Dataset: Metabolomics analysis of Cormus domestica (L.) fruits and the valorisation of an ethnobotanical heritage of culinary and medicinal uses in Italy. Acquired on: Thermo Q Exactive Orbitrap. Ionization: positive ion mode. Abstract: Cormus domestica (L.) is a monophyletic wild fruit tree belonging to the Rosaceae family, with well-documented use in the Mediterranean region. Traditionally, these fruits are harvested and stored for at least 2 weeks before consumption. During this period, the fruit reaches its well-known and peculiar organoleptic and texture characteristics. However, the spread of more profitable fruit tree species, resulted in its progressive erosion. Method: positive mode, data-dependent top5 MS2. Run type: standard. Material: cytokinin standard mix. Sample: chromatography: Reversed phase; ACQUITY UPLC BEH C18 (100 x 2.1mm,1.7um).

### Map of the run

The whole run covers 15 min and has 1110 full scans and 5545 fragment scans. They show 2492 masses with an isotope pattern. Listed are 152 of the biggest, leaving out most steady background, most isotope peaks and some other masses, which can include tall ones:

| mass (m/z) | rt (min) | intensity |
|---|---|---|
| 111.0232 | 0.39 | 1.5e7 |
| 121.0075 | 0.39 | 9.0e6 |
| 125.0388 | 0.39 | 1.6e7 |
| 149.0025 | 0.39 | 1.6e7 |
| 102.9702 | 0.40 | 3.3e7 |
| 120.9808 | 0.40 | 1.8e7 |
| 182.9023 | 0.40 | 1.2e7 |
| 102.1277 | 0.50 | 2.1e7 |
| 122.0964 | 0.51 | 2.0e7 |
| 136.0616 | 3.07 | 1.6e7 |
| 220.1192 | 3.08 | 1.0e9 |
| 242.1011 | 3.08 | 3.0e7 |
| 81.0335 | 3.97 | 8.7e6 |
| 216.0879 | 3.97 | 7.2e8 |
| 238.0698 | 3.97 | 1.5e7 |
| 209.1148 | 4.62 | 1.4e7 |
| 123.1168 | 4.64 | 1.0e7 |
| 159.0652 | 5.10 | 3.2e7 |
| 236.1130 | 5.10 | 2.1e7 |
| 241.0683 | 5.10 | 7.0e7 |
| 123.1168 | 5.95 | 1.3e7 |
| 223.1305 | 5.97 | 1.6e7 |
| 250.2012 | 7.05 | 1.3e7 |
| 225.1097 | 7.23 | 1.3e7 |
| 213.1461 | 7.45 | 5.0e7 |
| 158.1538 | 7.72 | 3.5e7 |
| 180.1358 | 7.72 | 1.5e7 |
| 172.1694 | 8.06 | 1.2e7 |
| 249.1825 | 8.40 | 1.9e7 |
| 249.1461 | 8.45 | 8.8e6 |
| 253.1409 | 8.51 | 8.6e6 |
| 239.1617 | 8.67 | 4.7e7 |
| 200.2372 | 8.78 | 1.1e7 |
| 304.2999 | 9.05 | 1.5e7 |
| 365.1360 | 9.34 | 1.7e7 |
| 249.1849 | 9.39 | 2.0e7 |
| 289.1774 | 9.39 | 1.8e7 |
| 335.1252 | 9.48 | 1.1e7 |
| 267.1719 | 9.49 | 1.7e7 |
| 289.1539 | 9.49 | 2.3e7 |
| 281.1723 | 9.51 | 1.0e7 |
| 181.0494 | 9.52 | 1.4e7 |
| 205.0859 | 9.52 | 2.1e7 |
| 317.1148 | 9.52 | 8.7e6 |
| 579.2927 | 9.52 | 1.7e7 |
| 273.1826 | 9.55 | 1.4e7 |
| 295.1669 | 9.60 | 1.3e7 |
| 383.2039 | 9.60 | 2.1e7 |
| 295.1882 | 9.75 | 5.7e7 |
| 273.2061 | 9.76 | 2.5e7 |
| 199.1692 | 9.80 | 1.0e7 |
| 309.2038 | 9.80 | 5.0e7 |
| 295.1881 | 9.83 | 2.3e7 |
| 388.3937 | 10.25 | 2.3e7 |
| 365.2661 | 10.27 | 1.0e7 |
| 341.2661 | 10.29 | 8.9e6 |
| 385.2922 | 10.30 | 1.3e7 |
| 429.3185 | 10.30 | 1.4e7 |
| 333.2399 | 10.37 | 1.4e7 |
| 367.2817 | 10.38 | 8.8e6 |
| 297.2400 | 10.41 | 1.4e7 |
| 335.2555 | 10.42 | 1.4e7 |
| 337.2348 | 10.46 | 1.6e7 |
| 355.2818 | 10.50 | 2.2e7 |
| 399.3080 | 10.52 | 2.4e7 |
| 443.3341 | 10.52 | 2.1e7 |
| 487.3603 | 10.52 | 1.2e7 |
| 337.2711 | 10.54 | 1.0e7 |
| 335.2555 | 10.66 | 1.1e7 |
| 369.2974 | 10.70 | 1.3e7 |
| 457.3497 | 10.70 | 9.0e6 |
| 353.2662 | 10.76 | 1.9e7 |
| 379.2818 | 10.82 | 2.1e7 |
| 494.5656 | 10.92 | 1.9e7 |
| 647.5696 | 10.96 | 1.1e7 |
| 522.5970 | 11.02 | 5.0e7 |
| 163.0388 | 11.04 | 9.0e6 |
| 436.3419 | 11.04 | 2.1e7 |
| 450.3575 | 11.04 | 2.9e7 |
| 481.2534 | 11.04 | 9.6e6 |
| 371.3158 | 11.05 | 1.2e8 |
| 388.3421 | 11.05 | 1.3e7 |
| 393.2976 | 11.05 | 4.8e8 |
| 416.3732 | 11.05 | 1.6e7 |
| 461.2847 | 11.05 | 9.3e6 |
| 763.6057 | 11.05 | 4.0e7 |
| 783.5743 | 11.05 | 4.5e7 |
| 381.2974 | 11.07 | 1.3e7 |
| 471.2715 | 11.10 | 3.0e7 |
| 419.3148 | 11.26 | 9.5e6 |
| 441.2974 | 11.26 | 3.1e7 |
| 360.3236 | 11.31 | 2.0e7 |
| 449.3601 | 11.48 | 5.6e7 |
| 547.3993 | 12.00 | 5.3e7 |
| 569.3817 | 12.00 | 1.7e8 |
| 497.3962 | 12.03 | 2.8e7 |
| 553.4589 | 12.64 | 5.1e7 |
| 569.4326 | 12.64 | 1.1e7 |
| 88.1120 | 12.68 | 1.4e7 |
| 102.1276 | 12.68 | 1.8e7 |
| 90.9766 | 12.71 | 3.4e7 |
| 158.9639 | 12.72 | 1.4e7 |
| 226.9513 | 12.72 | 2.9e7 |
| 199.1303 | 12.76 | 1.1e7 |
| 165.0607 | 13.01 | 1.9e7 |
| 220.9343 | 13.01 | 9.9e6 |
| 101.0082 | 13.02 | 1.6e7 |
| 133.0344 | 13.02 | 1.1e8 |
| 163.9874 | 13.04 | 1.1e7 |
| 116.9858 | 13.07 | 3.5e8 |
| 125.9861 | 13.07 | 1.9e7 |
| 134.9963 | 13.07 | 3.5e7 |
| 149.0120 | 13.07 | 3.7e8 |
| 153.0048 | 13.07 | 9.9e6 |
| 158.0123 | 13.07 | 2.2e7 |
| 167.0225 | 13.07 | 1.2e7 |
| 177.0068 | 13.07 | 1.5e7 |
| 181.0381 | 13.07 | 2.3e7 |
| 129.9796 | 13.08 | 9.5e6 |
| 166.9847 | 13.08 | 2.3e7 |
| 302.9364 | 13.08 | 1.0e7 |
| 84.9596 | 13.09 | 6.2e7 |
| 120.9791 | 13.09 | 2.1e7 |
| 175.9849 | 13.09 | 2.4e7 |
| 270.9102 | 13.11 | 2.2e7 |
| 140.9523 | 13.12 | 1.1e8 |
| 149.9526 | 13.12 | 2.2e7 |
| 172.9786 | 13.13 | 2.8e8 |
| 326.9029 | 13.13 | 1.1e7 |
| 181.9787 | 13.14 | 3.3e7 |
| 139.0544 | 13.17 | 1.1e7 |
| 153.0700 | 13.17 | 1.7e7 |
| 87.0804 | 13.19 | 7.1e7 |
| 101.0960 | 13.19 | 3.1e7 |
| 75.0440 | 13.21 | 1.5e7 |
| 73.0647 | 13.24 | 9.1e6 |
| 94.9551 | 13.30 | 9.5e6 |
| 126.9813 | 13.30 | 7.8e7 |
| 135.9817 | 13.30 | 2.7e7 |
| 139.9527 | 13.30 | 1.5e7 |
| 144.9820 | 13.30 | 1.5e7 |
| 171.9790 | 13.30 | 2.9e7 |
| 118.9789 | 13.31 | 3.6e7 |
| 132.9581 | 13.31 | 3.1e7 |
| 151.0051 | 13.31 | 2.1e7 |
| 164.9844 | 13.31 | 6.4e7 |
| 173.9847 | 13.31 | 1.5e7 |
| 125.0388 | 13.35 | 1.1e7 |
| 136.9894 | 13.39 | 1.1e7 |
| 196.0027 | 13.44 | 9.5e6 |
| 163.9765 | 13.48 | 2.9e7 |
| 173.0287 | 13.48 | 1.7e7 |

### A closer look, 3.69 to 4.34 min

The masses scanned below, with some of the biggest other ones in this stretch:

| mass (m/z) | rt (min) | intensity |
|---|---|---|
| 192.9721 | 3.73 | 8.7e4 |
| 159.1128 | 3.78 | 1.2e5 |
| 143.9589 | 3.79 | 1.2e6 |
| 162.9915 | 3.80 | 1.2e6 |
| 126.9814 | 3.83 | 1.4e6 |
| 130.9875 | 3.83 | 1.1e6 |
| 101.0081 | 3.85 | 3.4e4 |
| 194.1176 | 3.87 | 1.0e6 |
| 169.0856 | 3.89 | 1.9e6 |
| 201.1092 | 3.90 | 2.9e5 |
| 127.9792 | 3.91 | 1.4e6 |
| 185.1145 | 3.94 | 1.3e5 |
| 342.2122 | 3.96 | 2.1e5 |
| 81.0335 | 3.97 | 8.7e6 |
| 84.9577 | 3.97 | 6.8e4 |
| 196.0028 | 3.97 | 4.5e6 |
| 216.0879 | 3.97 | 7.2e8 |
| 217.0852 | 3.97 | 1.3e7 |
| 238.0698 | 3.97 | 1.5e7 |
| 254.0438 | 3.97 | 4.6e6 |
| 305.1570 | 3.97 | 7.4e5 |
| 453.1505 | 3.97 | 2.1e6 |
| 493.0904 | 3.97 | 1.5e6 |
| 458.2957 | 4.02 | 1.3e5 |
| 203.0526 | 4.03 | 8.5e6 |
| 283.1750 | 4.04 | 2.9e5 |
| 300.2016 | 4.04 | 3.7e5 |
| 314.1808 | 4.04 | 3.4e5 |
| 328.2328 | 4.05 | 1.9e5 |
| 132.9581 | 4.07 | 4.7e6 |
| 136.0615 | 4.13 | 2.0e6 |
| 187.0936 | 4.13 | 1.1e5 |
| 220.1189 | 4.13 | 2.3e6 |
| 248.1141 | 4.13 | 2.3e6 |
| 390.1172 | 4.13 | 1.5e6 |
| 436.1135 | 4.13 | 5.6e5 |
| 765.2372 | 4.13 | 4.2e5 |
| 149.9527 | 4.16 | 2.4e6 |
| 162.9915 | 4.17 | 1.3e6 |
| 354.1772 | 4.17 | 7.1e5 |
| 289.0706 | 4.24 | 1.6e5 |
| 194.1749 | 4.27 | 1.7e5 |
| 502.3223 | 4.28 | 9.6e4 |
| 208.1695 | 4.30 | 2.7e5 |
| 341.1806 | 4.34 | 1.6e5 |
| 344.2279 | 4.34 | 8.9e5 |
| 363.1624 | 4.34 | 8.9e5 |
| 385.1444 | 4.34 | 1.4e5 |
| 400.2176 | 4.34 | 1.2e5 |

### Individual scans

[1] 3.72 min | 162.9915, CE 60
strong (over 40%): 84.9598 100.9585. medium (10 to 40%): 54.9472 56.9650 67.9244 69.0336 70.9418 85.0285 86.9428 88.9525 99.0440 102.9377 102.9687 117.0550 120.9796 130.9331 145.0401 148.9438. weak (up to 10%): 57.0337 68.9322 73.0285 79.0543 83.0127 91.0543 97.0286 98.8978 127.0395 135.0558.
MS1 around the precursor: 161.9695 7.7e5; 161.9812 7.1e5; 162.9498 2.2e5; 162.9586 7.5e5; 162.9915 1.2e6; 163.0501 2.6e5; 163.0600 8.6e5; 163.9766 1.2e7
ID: Likely inorganic or metal-containing ion. The spectrum may be mixed.

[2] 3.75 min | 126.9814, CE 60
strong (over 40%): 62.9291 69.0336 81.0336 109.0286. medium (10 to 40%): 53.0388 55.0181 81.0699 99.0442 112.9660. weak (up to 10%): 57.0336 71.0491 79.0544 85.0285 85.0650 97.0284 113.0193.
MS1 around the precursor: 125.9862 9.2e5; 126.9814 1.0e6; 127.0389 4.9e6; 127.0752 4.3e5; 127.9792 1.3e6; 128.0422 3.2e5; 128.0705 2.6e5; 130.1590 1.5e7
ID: Probably not a sample metabolite as such: copper adduct ion, CuC2H8O2+. This scan alone may not settle the call. The spectrum may be mixed.

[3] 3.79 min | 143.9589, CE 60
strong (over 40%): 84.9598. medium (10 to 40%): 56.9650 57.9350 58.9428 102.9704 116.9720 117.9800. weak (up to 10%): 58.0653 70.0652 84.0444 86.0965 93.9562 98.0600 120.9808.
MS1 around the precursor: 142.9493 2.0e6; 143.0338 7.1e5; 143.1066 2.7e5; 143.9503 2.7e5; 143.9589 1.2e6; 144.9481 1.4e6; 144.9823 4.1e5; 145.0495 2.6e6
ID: Likely inorganic or metal-containing ion. The spectrum may be mixed.

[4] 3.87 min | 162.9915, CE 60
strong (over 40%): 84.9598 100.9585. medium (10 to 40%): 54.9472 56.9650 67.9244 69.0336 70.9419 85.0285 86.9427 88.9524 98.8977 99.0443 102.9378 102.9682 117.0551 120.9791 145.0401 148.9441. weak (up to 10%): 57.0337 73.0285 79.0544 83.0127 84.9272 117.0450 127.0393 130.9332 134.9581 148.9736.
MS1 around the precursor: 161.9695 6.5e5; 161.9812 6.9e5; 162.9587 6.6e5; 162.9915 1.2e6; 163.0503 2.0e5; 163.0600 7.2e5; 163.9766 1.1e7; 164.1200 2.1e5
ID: Likely inorganic or metal-containing ion. The spectrum may be mixed.

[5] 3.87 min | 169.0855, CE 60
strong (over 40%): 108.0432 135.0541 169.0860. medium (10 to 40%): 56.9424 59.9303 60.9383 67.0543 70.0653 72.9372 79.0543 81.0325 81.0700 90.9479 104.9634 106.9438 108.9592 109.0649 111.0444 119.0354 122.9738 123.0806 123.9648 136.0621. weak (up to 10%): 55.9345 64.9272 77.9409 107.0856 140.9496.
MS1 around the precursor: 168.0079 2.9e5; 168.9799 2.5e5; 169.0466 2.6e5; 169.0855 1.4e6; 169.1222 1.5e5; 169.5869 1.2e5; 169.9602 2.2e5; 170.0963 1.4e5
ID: Likely multiply charged ion. This ion alone may not settle the call.

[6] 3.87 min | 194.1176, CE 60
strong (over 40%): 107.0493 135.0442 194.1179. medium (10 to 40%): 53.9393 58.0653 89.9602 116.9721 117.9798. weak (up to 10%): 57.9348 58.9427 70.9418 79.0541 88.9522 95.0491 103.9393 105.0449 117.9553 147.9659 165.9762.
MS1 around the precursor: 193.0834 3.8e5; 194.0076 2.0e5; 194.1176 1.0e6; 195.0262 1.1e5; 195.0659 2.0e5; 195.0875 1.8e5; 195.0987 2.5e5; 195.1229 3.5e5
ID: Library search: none. No formula scored well. Precursor loses C3H9N to 135.0442.

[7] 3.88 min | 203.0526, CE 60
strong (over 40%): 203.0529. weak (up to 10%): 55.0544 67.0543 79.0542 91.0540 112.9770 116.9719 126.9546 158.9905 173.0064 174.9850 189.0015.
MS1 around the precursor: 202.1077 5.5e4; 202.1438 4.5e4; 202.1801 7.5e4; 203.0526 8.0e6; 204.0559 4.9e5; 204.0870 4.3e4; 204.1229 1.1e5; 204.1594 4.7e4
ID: Likely formula C6H12O6 ([M+Na]+, ion C6H12NaO6+).

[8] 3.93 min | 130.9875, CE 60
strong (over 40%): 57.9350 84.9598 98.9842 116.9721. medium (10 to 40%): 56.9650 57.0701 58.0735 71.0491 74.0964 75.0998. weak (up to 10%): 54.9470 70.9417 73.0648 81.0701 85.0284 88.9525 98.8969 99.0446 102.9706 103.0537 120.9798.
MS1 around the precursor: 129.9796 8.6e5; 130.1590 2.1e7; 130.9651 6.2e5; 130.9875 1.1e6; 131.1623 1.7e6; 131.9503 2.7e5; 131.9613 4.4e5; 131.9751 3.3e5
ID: Likely inorganic or metal-containing ion. The spectrum may be mixed.

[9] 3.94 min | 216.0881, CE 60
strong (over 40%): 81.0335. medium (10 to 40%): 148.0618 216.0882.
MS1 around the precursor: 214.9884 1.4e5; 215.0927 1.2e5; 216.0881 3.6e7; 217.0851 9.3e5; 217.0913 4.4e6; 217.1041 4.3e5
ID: [M+H]+ of C10H9N5O, probably kinetin, c1coc(CNc2[nH]cnc3ncnc2-3)c1. Likely class: Imidazopyrimidines.
Structure candidates for C10H9N5O [M+H]+, most likely first: kinetin, c1coc(CNc2[nH]cnc3ncnc2-3)c1 (0.73); N-(furan-2-ylmethyl)-1H-pyrazolo[5,4-d]pyrimidin-4-amine, c1coc(CN=c2ncnc3[nH][nH]cc2-3)c1 (0.06); not listed (0.21)
Peak assignments: 81.0335 C5H5O+ (*Cc1ccco1); 148.0618 C6H6N5+ (*CNc1[nH]cnc2ncnc1-2); 216.0882 C10H10N5O+ precursor

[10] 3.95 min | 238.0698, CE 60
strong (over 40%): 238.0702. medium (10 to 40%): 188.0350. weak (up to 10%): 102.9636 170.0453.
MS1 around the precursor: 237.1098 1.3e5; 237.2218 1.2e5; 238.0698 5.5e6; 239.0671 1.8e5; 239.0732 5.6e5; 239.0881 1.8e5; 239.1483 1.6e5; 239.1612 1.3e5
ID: Appears at about the same time as scan 9, and the two masses fit one molecule, C10H9N5O, as [M+H]+ there and [M+Na]+ here. The ion is then C10H9N5NaO+.

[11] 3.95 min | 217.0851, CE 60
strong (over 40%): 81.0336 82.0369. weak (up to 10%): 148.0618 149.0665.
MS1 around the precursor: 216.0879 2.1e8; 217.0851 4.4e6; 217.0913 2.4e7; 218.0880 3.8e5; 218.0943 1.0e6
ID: Best ion formula, uncertain: C13H13O3+. May be an in-source fragment. The spectrum may be mixed.
Peak assignments: 81.0336 C5H5O+ (C8H8O2 lost)

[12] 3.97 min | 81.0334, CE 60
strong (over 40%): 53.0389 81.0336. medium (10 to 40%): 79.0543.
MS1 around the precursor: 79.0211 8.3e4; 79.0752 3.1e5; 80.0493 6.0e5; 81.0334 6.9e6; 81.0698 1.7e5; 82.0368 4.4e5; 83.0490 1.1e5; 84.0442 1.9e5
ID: Elutes with scan 9, which has this ion among its fragments, so it may be a piece formed before the scan. Without that clue: Best ion formula, uncertain: C5H5O+.
Structure candidates, most likely first: cyclopent-2-yn-1-one, O=C1C#CCC1 as [M+H]+ (0.07); Furfuryl alcohol, OCc1ccco1 as [M+H-H2O]+ (0.04); not listed (0.89)
Peak assignments: 53.0389 C4H5+ (CO lost); 81.0336 C5H5O+ precursor

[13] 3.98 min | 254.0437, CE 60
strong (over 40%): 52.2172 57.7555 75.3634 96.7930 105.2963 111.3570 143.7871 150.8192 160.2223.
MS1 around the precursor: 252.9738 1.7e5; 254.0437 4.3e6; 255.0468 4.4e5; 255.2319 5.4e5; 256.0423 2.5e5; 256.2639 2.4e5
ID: Comes out with scan 9, and the two masses fit one molecule, C10H9N5O, as [M+H]+ there and [M+K]+ here. The ion is then C10H9KN5O+.

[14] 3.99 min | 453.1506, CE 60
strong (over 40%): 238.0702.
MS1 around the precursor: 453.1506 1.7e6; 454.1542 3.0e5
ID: Comes out with scan 9, and together they fit one molecule, C10H9N5O, as [M+H]+ there and [2M+Na]+ here. [2M+Na]+ of C10H9N5O; best candidate, uncertain: kinetin, c1coc(CNc2[nH]cnc3ncnc2-3)c1. This ion alone may not settle the call.
Peak assignments: 238.0702 C10H9N5NaO+

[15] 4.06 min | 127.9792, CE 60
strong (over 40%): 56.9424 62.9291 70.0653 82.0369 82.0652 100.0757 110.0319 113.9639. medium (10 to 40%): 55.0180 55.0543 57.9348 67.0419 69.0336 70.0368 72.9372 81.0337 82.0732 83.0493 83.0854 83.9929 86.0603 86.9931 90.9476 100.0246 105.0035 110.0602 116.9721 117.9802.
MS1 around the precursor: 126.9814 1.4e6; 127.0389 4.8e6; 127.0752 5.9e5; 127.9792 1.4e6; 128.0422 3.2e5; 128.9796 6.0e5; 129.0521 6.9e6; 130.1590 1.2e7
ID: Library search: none. No formula scored well.

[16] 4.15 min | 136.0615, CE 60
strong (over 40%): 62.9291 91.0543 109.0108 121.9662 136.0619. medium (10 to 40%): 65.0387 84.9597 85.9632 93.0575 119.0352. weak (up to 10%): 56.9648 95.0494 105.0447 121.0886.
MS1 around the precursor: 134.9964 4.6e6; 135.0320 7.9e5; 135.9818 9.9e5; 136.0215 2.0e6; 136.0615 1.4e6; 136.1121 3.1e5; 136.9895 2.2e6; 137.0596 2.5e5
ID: Composition C5H6N5+; not identified further. May be an in-source fragment. The spectrum may be mixed.

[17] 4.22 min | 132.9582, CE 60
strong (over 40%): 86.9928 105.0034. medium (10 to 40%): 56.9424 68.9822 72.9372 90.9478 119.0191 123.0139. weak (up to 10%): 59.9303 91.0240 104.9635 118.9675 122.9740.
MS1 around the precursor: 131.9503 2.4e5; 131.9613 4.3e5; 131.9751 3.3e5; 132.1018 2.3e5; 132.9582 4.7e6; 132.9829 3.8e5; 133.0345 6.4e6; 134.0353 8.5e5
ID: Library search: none. No formula scored well. The spectrum may be mixed.

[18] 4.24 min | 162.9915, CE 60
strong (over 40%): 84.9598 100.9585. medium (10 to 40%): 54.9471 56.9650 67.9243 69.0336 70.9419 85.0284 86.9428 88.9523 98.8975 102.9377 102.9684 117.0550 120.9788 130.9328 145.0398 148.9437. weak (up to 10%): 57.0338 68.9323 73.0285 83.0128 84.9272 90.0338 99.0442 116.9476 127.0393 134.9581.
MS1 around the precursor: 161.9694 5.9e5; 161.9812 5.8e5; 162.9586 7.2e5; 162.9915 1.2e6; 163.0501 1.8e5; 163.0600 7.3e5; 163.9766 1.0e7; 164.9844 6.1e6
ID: Likely inorganic or metal-containing ion. The spectrum may be mixed.

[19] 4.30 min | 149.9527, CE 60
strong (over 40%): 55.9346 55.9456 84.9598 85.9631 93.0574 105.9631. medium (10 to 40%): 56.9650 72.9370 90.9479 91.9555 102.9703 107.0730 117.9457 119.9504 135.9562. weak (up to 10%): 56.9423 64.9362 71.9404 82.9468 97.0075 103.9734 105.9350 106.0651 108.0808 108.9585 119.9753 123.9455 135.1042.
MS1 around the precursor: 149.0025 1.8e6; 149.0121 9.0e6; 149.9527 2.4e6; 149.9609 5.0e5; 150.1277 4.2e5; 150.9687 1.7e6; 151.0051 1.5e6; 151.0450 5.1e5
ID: Likely inorganic or metal-containing ion.

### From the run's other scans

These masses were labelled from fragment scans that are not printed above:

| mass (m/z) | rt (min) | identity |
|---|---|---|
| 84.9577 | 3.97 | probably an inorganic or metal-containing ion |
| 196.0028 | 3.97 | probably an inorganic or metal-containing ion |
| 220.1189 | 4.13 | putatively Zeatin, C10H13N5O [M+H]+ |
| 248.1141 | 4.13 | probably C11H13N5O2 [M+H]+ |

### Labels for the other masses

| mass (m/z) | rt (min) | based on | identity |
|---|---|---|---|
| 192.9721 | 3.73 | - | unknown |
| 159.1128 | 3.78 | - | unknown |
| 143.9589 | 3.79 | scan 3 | probably an inorganic or metal-containing ion |
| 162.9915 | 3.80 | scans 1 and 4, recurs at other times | probably an inorganic or metal-containing ion (perhaps background, or a peak's tail) |
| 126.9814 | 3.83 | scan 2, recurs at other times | probably a copper adduct ion (perhaps background, or a peak's tail) |
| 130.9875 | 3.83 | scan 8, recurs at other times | probably an inorganic or metal-containing ion (perhaps background, or a peak's tail) |
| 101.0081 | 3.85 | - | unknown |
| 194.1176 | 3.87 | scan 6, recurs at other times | unknown (perhaps background, or a peak's tail) |
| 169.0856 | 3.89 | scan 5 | probably a multiply charged ion |
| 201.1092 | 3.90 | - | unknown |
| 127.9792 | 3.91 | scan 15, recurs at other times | unknown (perhaps background, or a peak's tail) |
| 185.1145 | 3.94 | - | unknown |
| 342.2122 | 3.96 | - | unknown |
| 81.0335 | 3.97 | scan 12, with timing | C5H5O+, probably an in-source fragment of the molecule that gives 216.0879 (likely kinetin) |
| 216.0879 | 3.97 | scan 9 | likely kinetin, C10H9N5O [M+H]+ |
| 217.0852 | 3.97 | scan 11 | tentatively C13H13O3+ (the spectrum may be mixed) |
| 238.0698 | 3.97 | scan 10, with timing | probably [M+Na]+ of the molecule that gives 216.0879 (likely kinetin) |
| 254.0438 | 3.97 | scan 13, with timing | probably [M+K]+ of the molecule that gives 216.0879 (likely kinetin) |
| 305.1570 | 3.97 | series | likely an ethoxylated polymer, in a series 44.026 Da apart in neutral mass |
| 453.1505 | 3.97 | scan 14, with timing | probably [2M+Na]+ of the molecule that gives 216.0879 (likely kinetin) |
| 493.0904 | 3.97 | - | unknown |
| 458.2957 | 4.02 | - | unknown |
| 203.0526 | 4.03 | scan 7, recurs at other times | probably C6H12O6 [M+Na]+ (perhaps background, or a peak's tail) |
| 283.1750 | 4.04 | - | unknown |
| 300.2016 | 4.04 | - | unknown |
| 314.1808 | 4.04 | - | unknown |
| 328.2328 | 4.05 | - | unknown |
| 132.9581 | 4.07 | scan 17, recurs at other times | unknown (perhaps background, or a peak's tail) |
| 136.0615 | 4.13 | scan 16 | probably C5H6N5+ (the spectrum may be mixed) |
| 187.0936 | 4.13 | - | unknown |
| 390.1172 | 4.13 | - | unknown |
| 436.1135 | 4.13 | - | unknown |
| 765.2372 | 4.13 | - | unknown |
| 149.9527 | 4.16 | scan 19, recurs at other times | probably an inorganic or metal-containing ion (perhaps background, or a peak's tail) |
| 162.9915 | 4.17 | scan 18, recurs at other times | probably an inorganic or metal-containing ion (perhaps background, or a peak's tail) |
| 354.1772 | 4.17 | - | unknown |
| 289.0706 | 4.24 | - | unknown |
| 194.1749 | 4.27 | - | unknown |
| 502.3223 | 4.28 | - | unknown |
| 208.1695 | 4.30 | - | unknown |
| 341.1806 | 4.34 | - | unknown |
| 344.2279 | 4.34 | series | likely an ethoxylated polymer, in a series 44.026 Da apart in neutral mass |
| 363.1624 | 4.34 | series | likely an ethoxylated polymer, in a series 44.026 Da apart in neutral mass |
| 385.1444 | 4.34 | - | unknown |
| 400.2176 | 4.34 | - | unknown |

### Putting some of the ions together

- At 3.97 min, 5 masses probably come from one molecule, likely kinetin (C10H9N5O): 216.0879 [M+H]+, 238.0698 [M+Na]+, 254.0438 [M+K]+, 453.1505 [2M+Na]+ and 81.0335 fragment.